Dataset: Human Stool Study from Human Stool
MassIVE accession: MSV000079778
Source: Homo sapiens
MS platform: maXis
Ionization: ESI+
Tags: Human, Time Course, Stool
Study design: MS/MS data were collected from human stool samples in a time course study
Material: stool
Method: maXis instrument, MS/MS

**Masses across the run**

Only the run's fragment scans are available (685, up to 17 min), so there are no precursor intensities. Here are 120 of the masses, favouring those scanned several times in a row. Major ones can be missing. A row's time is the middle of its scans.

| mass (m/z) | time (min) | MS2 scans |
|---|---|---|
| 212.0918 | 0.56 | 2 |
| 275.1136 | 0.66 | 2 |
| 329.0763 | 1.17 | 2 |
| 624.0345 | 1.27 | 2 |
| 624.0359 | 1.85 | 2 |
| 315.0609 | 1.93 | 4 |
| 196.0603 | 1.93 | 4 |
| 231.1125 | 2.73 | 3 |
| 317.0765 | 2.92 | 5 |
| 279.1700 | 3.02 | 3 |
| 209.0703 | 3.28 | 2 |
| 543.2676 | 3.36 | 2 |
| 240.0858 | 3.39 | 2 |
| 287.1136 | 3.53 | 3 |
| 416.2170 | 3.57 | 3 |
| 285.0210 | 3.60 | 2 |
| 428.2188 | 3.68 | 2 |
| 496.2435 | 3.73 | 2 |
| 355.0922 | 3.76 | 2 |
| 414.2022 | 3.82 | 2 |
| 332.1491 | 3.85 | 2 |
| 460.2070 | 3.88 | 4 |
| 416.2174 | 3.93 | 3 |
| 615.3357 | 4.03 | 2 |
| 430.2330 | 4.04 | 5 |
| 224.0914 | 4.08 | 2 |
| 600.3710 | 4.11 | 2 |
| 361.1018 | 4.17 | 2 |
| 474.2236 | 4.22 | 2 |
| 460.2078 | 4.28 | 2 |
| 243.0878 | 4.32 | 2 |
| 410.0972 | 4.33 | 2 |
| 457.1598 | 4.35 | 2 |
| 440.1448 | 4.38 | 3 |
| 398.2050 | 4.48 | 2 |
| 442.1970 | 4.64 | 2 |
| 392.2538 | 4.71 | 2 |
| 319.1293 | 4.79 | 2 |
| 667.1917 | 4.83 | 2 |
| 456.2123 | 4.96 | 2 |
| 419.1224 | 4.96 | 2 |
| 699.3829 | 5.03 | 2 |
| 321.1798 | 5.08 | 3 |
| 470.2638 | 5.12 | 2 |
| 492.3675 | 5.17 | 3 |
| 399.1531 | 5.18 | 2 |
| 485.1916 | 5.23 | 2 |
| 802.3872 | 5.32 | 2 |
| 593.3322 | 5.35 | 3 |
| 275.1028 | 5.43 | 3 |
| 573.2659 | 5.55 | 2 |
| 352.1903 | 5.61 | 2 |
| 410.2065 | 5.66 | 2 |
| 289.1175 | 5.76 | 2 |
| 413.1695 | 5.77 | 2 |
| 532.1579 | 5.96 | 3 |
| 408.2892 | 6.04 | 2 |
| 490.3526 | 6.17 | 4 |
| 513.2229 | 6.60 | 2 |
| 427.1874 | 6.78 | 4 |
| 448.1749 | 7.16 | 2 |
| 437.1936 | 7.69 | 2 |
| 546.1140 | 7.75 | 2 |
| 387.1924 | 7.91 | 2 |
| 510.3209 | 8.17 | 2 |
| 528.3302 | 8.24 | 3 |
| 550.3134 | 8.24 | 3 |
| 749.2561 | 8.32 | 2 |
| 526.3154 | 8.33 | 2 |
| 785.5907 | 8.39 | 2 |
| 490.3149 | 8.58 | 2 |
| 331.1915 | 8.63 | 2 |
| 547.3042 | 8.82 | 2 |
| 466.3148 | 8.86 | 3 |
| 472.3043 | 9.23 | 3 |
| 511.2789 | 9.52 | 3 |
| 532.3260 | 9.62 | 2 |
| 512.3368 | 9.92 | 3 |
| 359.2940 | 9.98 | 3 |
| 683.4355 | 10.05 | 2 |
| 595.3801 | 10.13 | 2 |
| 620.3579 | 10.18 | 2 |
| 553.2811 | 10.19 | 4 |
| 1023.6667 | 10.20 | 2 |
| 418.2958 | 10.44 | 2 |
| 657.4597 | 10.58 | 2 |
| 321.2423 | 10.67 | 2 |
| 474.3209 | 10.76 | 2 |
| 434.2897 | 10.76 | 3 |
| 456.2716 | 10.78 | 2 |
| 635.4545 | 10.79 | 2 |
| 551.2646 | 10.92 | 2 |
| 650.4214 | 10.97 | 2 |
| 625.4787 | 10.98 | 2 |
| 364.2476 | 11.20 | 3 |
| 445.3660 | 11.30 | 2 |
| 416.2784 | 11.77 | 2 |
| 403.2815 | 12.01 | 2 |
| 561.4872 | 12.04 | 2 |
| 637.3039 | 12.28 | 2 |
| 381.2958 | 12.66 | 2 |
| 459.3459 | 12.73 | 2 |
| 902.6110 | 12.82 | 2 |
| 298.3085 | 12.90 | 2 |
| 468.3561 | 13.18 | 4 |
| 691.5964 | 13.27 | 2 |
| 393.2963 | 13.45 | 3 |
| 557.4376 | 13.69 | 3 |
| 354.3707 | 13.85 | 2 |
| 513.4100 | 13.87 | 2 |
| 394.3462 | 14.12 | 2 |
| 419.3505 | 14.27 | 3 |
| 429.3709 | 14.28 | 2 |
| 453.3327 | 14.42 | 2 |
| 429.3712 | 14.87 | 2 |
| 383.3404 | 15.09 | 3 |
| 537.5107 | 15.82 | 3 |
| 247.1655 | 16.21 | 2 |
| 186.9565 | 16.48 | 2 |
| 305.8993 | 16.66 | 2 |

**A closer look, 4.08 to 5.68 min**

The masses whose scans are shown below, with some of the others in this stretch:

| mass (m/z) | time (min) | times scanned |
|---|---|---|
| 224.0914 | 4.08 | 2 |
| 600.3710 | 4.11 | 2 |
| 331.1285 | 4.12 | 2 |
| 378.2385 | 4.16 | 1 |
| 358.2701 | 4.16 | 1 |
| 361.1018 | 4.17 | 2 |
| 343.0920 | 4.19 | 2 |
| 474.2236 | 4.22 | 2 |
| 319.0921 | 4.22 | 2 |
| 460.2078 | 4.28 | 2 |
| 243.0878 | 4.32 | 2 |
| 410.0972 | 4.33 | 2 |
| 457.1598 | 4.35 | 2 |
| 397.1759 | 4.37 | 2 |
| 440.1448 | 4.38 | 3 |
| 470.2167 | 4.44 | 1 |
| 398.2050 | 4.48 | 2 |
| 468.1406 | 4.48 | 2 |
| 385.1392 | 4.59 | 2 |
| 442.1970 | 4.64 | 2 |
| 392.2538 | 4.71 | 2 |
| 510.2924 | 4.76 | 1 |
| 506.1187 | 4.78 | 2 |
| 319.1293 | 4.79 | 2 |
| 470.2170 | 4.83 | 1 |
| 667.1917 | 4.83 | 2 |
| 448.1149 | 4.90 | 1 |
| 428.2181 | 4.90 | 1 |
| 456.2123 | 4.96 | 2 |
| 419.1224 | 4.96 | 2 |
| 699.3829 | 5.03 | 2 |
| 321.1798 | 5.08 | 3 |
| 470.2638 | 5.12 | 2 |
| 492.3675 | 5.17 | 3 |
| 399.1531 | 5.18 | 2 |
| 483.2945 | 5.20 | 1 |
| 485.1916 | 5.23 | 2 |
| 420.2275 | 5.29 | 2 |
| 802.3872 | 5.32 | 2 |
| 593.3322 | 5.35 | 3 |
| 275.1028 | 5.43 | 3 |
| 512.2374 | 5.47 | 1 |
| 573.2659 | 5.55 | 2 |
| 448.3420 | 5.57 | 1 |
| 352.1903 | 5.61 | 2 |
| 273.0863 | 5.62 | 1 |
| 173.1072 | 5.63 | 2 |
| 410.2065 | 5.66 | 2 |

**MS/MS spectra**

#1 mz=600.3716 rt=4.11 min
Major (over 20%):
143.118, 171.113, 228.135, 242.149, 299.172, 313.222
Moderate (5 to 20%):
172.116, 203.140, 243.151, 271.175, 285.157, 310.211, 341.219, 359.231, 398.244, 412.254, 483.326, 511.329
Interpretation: Likely formula C27H49N7O8 ([M+H]+, ion C27H50N7O8+). Confidence 0.97.
Peaks: m/z 511.329 C24H43N6O6+; m/z 483.326 C23H43N6O5+; m/z 398.244 C18H32N5O5+; m/z 228.135 C10H18N3O3+; m/z 203.140 C9H19N2O3+; m/z 171.113 C8H15N2O2+; m/z 143.118 C7H15N2O+

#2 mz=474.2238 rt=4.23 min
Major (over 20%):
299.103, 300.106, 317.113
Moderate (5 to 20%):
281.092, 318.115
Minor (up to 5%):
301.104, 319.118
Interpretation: The ion is C24H32N3O7+. Confidence 0.96.
Peaks: m/z 317.113 C16H17N2O5+; m/z 299.103 C16H15N2O4+; m/z 281.092 C16H13N2O3+

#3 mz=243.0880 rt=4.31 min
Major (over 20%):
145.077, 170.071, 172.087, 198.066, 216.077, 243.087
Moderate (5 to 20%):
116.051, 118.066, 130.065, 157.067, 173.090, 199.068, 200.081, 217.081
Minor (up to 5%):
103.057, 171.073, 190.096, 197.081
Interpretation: Level 2: lumichrome | C12H10N4O2 | [M+H]+ | Cc1cc2nc3c(=O)[nH]c(=O)[nH]c3nc2cc1C Isomers are not excluded.
Peaks: m/z 243.087 C12H11N4O2+ (precursor); m/z 216.077 C11H10N3O2+; m/z 200.081 C11H10N3O+; m/z 198.066 C11H8N3O+; m/z 197.081 C11H9N4+; m/z 172.087 C10H10N3+; m/z 170.071 C10H8N3+; m/z 145.077 C9H9N2+; m/z 130.065 C9H8N+; m/z 118.066 C8H8N+

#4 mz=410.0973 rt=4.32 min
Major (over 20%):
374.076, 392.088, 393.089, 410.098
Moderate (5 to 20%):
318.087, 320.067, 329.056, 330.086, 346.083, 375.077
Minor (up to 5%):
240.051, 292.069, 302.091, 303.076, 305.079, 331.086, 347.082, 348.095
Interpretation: Likely formula C20H15N3O7 ([M+H]+, ion C20H16N3O7+). Confidence 0.94.
Peaks: m/z 410.098 C20H16N3O7+ (precursor); m/z 392.088 C20H14N3O6+; m/z 374.076 C20H12N3O5+; m/z 346.083 C19H12N3O4+; m/z 330.086 C19H12N3O3+; m/z 320.067 C17H10N3O4+; m/z 318.087 C18H12N3O3+; m/z 302.091 C18H12N3O2+; m/z 240.051 C10H10NO6+

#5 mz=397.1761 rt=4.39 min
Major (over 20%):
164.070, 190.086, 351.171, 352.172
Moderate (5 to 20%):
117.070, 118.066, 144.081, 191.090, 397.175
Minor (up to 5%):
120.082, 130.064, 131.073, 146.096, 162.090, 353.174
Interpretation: Level 3: C22H24N2O5 | [M+H]+ | Benazeprilat or isomer | O=C(O)CN1C(=O)C(NC(CCc2ccccc2)C(=O)O)CCc2ccccc21.
Peaks: m/z 397.175 C22H25N2O5+ (precursor); m/z 351.171 C21H23N2O3+; m/z 190.086 C11H12NO2+; m/z 164.070 C9H10NO2+; m/z 162.090 C10H12NO+; m/z 146.096 C10H12N+; m/z 144.081 C10H10N+; m/z 130.064 C9H8N+; m/z 120.082 C8H10N+; m/z 118.066 C8H8N+; m/z 117.070 C9H9+

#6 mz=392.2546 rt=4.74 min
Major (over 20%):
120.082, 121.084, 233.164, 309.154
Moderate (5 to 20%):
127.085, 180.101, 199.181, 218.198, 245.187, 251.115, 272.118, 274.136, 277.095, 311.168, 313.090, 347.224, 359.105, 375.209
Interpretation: Ion formula probably C21H34N3O4+.

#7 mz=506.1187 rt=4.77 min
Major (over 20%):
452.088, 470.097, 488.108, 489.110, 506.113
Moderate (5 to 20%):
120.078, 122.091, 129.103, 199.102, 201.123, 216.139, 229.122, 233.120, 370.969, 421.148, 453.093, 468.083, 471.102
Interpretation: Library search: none. No formula scored well. Neutral losses: H2O to 488.108, 2 H2O to 470.097, 3 H2O to 452.088.

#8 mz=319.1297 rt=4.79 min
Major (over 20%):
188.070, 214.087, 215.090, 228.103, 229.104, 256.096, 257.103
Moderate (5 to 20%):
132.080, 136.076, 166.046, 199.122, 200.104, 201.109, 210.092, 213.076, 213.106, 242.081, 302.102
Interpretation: Likely formula C16H18N2O5 ([M+H]+, ion C16H19N2O5+). Confidence 0.75.
Peaks: m/z 302.102 C16H16NO5+; m/z 256.096 C15H14NO3+; m/z 242.081 C14H12NO3+; m/z 228.103 C14H14NO2+; m/z 214.087 C13H12NO2+; m/z 213.076 C10H13O5+; m/z 210.092 C14H12NO+; m/z 199.122 C13H15N2+; m/z 188.070 C11H10NO2+; m/z 136.076 C8H10NO+; m/z 132.080 C9H10N+

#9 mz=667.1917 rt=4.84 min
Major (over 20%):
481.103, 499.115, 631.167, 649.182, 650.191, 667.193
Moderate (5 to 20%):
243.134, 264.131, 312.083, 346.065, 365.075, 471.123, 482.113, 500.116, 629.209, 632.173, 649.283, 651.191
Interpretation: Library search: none. Candidate ion formulas, none certain: C36H31N2O11+, score 0.10. Neutral losses: H2O to 649.182, 2 H2O to 631.167.

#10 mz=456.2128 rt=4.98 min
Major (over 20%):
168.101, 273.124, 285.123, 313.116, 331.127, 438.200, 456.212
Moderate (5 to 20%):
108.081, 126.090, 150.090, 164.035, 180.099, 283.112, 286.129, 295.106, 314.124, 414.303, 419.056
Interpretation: Likely formula C24H29N3O6 ([M+H]+, ion C24H30N3O6+). Confidence 0.86.
Peaks: m/z 456.212 C24H30N3O6+ (precursor); m/z 438.200 C24H28N3O5+; m/z 331.127 C17H19N2O5+; m/z 313.116 C17H17N2O4+; m/z 295.106 C17H15N2O3+; m/z 285.123 C16H17N2O3+; m/z 283.112 C21H15O+; m/z 273.124 C15H17N2O3+; m/z 180.099 C5H14N3O4+; m/z 168.101 C9H14NO2+; m/z 164.035 C8H6NO3+; m/z 150.090 C9H12NO+; m/z 126.090 C7H12NO+; m/z 108.081 C7H10N+

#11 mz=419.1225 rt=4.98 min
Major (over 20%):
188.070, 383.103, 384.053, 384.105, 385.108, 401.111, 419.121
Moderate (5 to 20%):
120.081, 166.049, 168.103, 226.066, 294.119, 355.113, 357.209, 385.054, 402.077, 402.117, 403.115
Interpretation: Ion formula probably C23H19N2O6+. A better scan would help confirm this.

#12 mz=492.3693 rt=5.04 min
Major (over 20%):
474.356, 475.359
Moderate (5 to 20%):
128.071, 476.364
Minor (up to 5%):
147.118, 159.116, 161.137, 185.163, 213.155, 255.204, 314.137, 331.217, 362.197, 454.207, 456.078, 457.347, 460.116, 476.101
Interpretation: Ion formula probably C29H50NO5+. A better scan would help confirm this. Confidence 0.72.
Peaks: m/z 474.356 C29H48NO4+; m/z 147.118 C11H15+; m/z 128.071 C6H10NO2+

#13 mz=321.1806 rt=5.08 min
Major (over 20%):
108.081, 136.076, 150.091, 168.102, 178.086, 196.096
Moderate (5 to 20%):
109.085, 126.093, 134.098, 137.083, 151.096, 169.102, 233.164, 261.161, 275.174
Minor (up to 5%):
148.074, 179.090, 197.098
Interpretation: Likely formula C17H24N2O4 ([M+H]+, ion C17H25N2O4+). Confidence 0.89.
Peaks: m/z 275.174 C16H23N2O2+; m/z 261.161 C15H21N2O2+; m/z 233.164 C14H21N2O+; m/z 196.096 C10H14NO3+; m/z 178.086 C10H12NO2+; m/z 168.102 C9H14NO2+; m/z 150.091 C9H12NO+; m/z 148.074 C9H10NO+; m/z 137.083 C5H13O4+; m/z 136.076 C8H10NO+; m/z 134.098 C9H12N+; m/z 126.093 C7H12NO+; m/z 108.081 C7H10N+

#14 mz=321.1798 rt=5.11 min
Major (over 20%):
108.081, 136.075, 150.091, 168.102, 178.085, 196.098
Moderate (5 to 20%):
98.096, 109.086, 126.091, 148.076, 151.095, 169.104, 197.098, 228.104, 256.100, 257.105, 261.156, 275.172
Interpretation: Likely formula C17H24N2O4 ([M+H]+, ion C17H25N2O4+). Confidence 0.87.
Peaks: m/z 275.172 C16H23N2O2+; m/z 228.104 C14H14NO2+; m/z 197.098 C14H13O+; m/z 196.098 C10H14NO3+; m/z 178.085 C10H12NO2+; m/z 168.102 C9H14NO2+; m/z 150.091 C9H12NO+; m/z 148.076 C9H10NO+; m/z 136.075 C8H10NO+; m/z 126.091 C7H12NO+; m/z 108.081 C7H10N+; m/z 98.096 C6H12N+

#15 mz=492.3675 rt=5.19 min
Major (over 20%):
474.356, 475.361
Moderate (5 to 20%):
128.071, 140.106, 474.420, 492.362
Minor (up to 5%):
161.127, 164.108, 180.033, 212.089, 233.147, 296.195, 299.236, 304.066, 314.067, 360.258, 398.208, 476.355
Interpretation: Likely formula C29H49NO5 ([M+H]+, ion C29H50NO5+). Confidence 0.85. Likely class: Steroids and steroid derivatives. A better scan would help confirm this.
Peaks: m/z 474.356 C29H48NO4+; m/z 299.236 C21H31O+; m/z 164.108 C10H14NO+; m/z 140.106 C8H14NO+; m/z 128.071 C6H10NO2+

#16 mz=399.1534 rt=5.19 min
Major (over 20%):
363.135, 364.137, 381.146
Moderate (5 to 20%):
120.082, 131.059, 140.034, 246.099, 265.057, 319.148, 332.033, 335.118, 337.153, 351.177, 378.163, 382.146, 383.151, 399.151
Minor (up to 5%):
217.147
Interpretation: Likely formula C21H22N2O6 ([M+H]+, ion C21H23N2O6+). Confidence 0.75.
Peaks: m/z 399.151 C21H23N2O6+ (precursor); m/z 381.146 C21H21N2O5+; m/z 363.135 C21H19N2O4+; m/z 337.153 C20H21N2O3+; m/z 246.099 C10H16NO6+; m/z 140.034 C6H6NO3+; m/z 131.059 C8H7N2+; m/z 120.082 C8H10N+

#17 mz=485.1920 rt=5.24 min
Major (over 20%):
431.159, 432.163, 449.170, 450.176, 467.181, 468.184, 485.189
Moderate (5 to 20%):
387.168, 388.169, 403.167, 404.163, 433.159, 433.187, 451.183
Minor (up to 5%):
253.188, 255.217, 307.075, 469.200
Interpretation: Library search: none. Candidate ion formulas, none certain: C25H29N2O8+, score 0.46. Neutral losses: H2O to 467.181, 2 H2O to 449.170, 3 H2O to 431.159.

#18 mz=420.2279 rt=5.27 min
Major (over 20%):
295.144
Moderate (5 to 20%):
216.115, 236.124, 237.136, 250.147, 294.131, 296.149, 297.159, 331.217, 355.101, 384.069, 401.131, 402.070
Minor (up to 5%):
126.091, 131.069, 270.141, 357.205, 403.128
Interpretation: Likely formula C25H29N3O3 ([M+H]+, ion C25H30N3O3+). A better scan would help confirm this. Confidence 0.73.
Peaks: m/z 331.217 C23H27N2+; m/z 297.159 C18H21N2O2+; m/z 295.144 C18H19N2O2+; m/z 294.131 C22H16N+; m/z 126.091 C7H12NO+

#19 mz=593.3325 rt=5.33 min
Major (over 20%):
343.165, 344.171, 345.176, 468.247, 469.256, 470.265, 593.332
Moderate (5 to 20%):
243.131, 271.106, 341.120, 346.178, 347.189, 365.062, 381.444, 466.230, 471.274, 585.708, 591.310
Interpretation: Likely formula C33H44N4O6 ([M+H]+, ion C33H45N4O6+). Confidence 0.82.
Peaks: m/z 593.332 C33H45N4O6+ (precursor); m/z 469.256 C28H37O6+; m/z 468.247 C26H34N3O5+; m/z 466.230 C26H32N3O5+; m/z 345.176 C14H25N4O6+; m/z 243.131 C6H19N4O6+
Ranked candidates for C33H44N4O6 [M+H]+: CCC1=C(C)C(=O)NC1CC1=NC(=Cc2[nH]c(CC3NC(=O)C(CC)C3C)c(C)c2CCC(=O)O)C(CCC(=O)O)=C1C (in silico) (0.12); CCC=C(C)C(Cc1[nH]c(C=C2N=C(CC3NC(=O)C(C)=C3CC)C(C)=C2CCC(=O)O)c(CCC(=O)O)c1C)NC=O (0.04); not listed (0.84)

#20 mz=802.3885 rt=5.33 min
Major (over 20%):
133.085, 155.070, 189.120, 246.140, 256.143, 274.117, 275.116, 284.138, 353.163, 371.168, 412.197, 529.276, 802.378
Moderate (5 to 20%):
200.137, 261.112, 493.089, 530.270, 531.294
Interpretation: Likely formula C40H51N9O9 ([M+H]+, ion C40H52N9O9+). A better scan would help confirm this. Confidence 0.86.
Peaks: m/z 493.089 C20H13N8O8+; m/z 155.070 C8H11O3+
Ranked candidates for C40H51N9O9 [M+H]+: CC(C)C(NC(=O)C(CCC(N)=O)NC(=O)C(Cc1c[nH]c2ccccc12)NC(=O)C1CCCN1C(=O)C(Cc1c[nH]c2ccccc12)NC(=O)C(N)CO)C(=O)O (in silico) (0.14); not listed (0.86)

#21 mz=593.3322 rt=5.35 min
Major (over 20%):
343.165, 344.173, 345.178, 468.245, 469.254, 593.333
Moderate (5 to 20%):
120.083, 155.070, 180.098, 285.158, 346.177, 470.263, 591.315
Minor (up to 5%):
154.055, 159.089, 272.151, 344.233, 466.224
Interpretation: Likely formula C33H44N4O6 ([M+H]+, ion C33H45N4O6+). Confidence 0.84.
Peaks: m/z 593.333 C33H45N4O6+ (precursor); m/z 470.263 C26H36N3O5+; m/z 468.245 C26H34N3O5+; m/z 466.224 C27H32NO6+; m/z 344.233 C20H30N3O2+; m/z 272.151 C13H22NO5+; m/z 180.098 C5H14N3O4+; m/z 159.089 C5H11N4O2+; m/z 155.070 C8H11O3+
Ranked candidates for C33H44N4O6 [M+H]+: CCC1=C(C)C(=O)NC1CC1=NC(=Cc2[nH]c(CC3NC(=O)C(CC)C3C)c(C)c2CCC(=O)O)C(CCC(=O)O)=C1C (in silico) (0.12); CCC=C(C)C(Cc1[nH]c(C=C2N=C(CC3NC(=O)C(C)=C3CC)C(C)=C2CCC(=O)O)c(CCC(=O)O)c1C)NC=O (0.04); not listed (0.84)

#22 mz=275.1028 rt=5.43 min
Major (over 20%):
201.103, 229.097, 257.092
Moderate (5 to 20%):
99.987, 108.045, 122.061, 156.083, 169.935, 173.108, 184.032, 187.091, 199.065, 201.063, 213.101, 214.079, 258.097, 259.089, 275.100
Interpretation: Likely formula C14H14N2O4 ([M+H]+, ion C14H15N2O4+). Confidence 0.89.
Peaks: m/z 275.100 C14H15N2O4+ (precursor); m/z 257.092 C14H13N2O3+; m/z 229.097 C13H13N2O2+; m/z 213.101 C13H13N2O+; m/z 201.103 C12H13N2O+; m/z 173.108 C11H13N2+; m/z 156.083 C11H10N+; m/z 122.061 C7H8NO+; m/z 108.045 C6H6NO+

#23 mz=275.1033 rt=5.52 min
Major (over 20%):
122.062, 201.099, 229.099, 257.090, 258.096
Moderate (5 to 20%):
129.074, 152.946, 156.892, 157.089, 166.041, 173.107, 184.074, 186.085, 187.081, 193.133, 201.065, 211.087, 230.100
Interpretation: Likely formula C14H14N2O4 ([M+H]+, ion C14H15N2O4+). A better scan would help confirm this. Confidence 0.84.
Peaks: m/z 257.090 C14H13N2O3+; m/z 229.099 C13H13N2O2+; m/z 211.087 C13H11N2O+; m/z 201.065 C11H9N2O2+; m/z 173.107 C11H13N2+; m/z 122.062 C7H8NO+

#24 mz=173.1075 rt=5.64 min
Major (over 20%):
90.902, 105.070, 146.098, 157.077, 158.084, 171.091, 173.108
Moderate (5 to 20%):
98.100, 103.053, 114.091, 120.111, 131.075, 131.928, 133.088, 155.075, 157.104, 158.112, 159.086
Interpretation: The ion is C11H13N2+.

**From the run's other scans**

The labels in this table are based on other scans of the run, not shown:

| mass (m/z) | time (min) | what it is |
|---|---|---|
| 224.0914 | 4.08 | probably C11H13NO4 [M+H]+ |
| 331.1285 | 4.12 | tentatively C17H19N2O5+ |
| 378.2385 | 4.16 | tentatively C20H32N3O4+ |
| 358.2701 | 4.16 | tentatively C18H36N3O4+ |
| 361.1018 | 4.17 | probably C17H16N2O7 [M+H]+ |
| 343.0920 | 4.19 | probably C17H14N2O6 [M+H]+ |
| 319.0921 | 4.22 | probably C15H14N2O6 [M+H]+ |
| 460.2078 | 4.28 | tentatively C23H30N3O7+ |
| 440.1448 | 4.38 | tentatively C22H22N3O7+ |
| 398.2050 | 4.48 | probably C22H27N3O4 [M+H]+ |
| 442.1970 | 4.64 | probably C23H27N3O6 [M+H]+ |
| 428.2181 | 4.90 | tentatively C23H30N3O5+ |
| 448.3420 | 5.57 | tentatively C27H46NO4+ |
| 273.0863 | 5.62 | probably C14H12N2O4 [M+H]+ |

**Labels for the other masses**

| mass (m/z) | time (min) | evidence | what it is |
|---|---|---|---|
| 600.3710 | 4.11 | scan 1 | probably C27H49N7O8 [M+H]+ |
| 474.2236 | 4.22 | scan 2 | C24H32N3O7+ |
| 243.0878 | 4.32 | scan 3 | putatively lumichrome, C12H10N4O2 [M+H]+ |
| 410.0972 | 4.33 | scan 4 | probably C20H15N3O7 [M+H]+ |
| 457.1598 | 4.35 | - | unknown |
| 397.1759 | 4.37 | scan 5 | tentatively Benazeprilat or an isomer, C22H24N2O5 [M+H]+ |
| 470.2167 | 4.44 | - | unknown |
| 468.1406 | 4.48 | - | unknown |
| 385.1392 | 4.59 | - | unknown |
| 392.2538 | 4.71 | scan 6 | tentatively C21H34N3O4+ |
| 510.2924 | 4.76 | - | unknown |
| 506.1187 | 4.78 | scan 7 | unknown |
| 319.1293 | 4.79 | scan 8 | probably C16H18N2O5 [M+H]+ |
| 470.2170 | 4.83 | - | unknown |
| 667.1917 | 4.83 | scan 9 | unknown |
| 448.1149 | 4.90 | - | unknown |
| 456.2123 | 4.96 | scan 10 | probably C24H29N3O6 [M+H]+ |
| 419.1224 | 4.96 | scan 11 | tentatively C23H19N2O6+ |
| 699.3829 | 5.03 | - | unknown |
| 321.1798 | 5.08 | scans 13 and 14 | probably C17H24N2O4 [M+H]+ |
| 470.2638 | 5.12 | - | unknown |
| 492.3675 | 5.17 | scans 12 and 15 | probably C29H49NO5 [M+H]+ |
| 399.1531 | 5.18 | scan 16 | probably C21H22N2O6 [M+H]+ |
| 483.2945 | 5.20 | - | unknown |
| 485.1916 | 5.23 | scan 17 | unknown |
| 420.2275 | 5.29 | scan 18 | probably C25H29N3O3 [M+H]+ |
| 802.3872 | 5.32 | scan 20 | probably C40H51N9O9 [M+H]+ |
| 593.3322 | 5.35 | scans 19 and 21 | probably C33H44N4O6 [M+H]+ |
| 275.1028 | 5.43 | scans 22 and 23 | probably C14H14N2O4 [M+H]+ |
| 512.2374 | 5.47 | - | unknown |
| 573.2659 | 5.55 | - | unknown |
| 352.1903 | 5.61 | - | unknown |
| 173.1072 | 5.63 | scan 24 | probably C11H13N2+ |
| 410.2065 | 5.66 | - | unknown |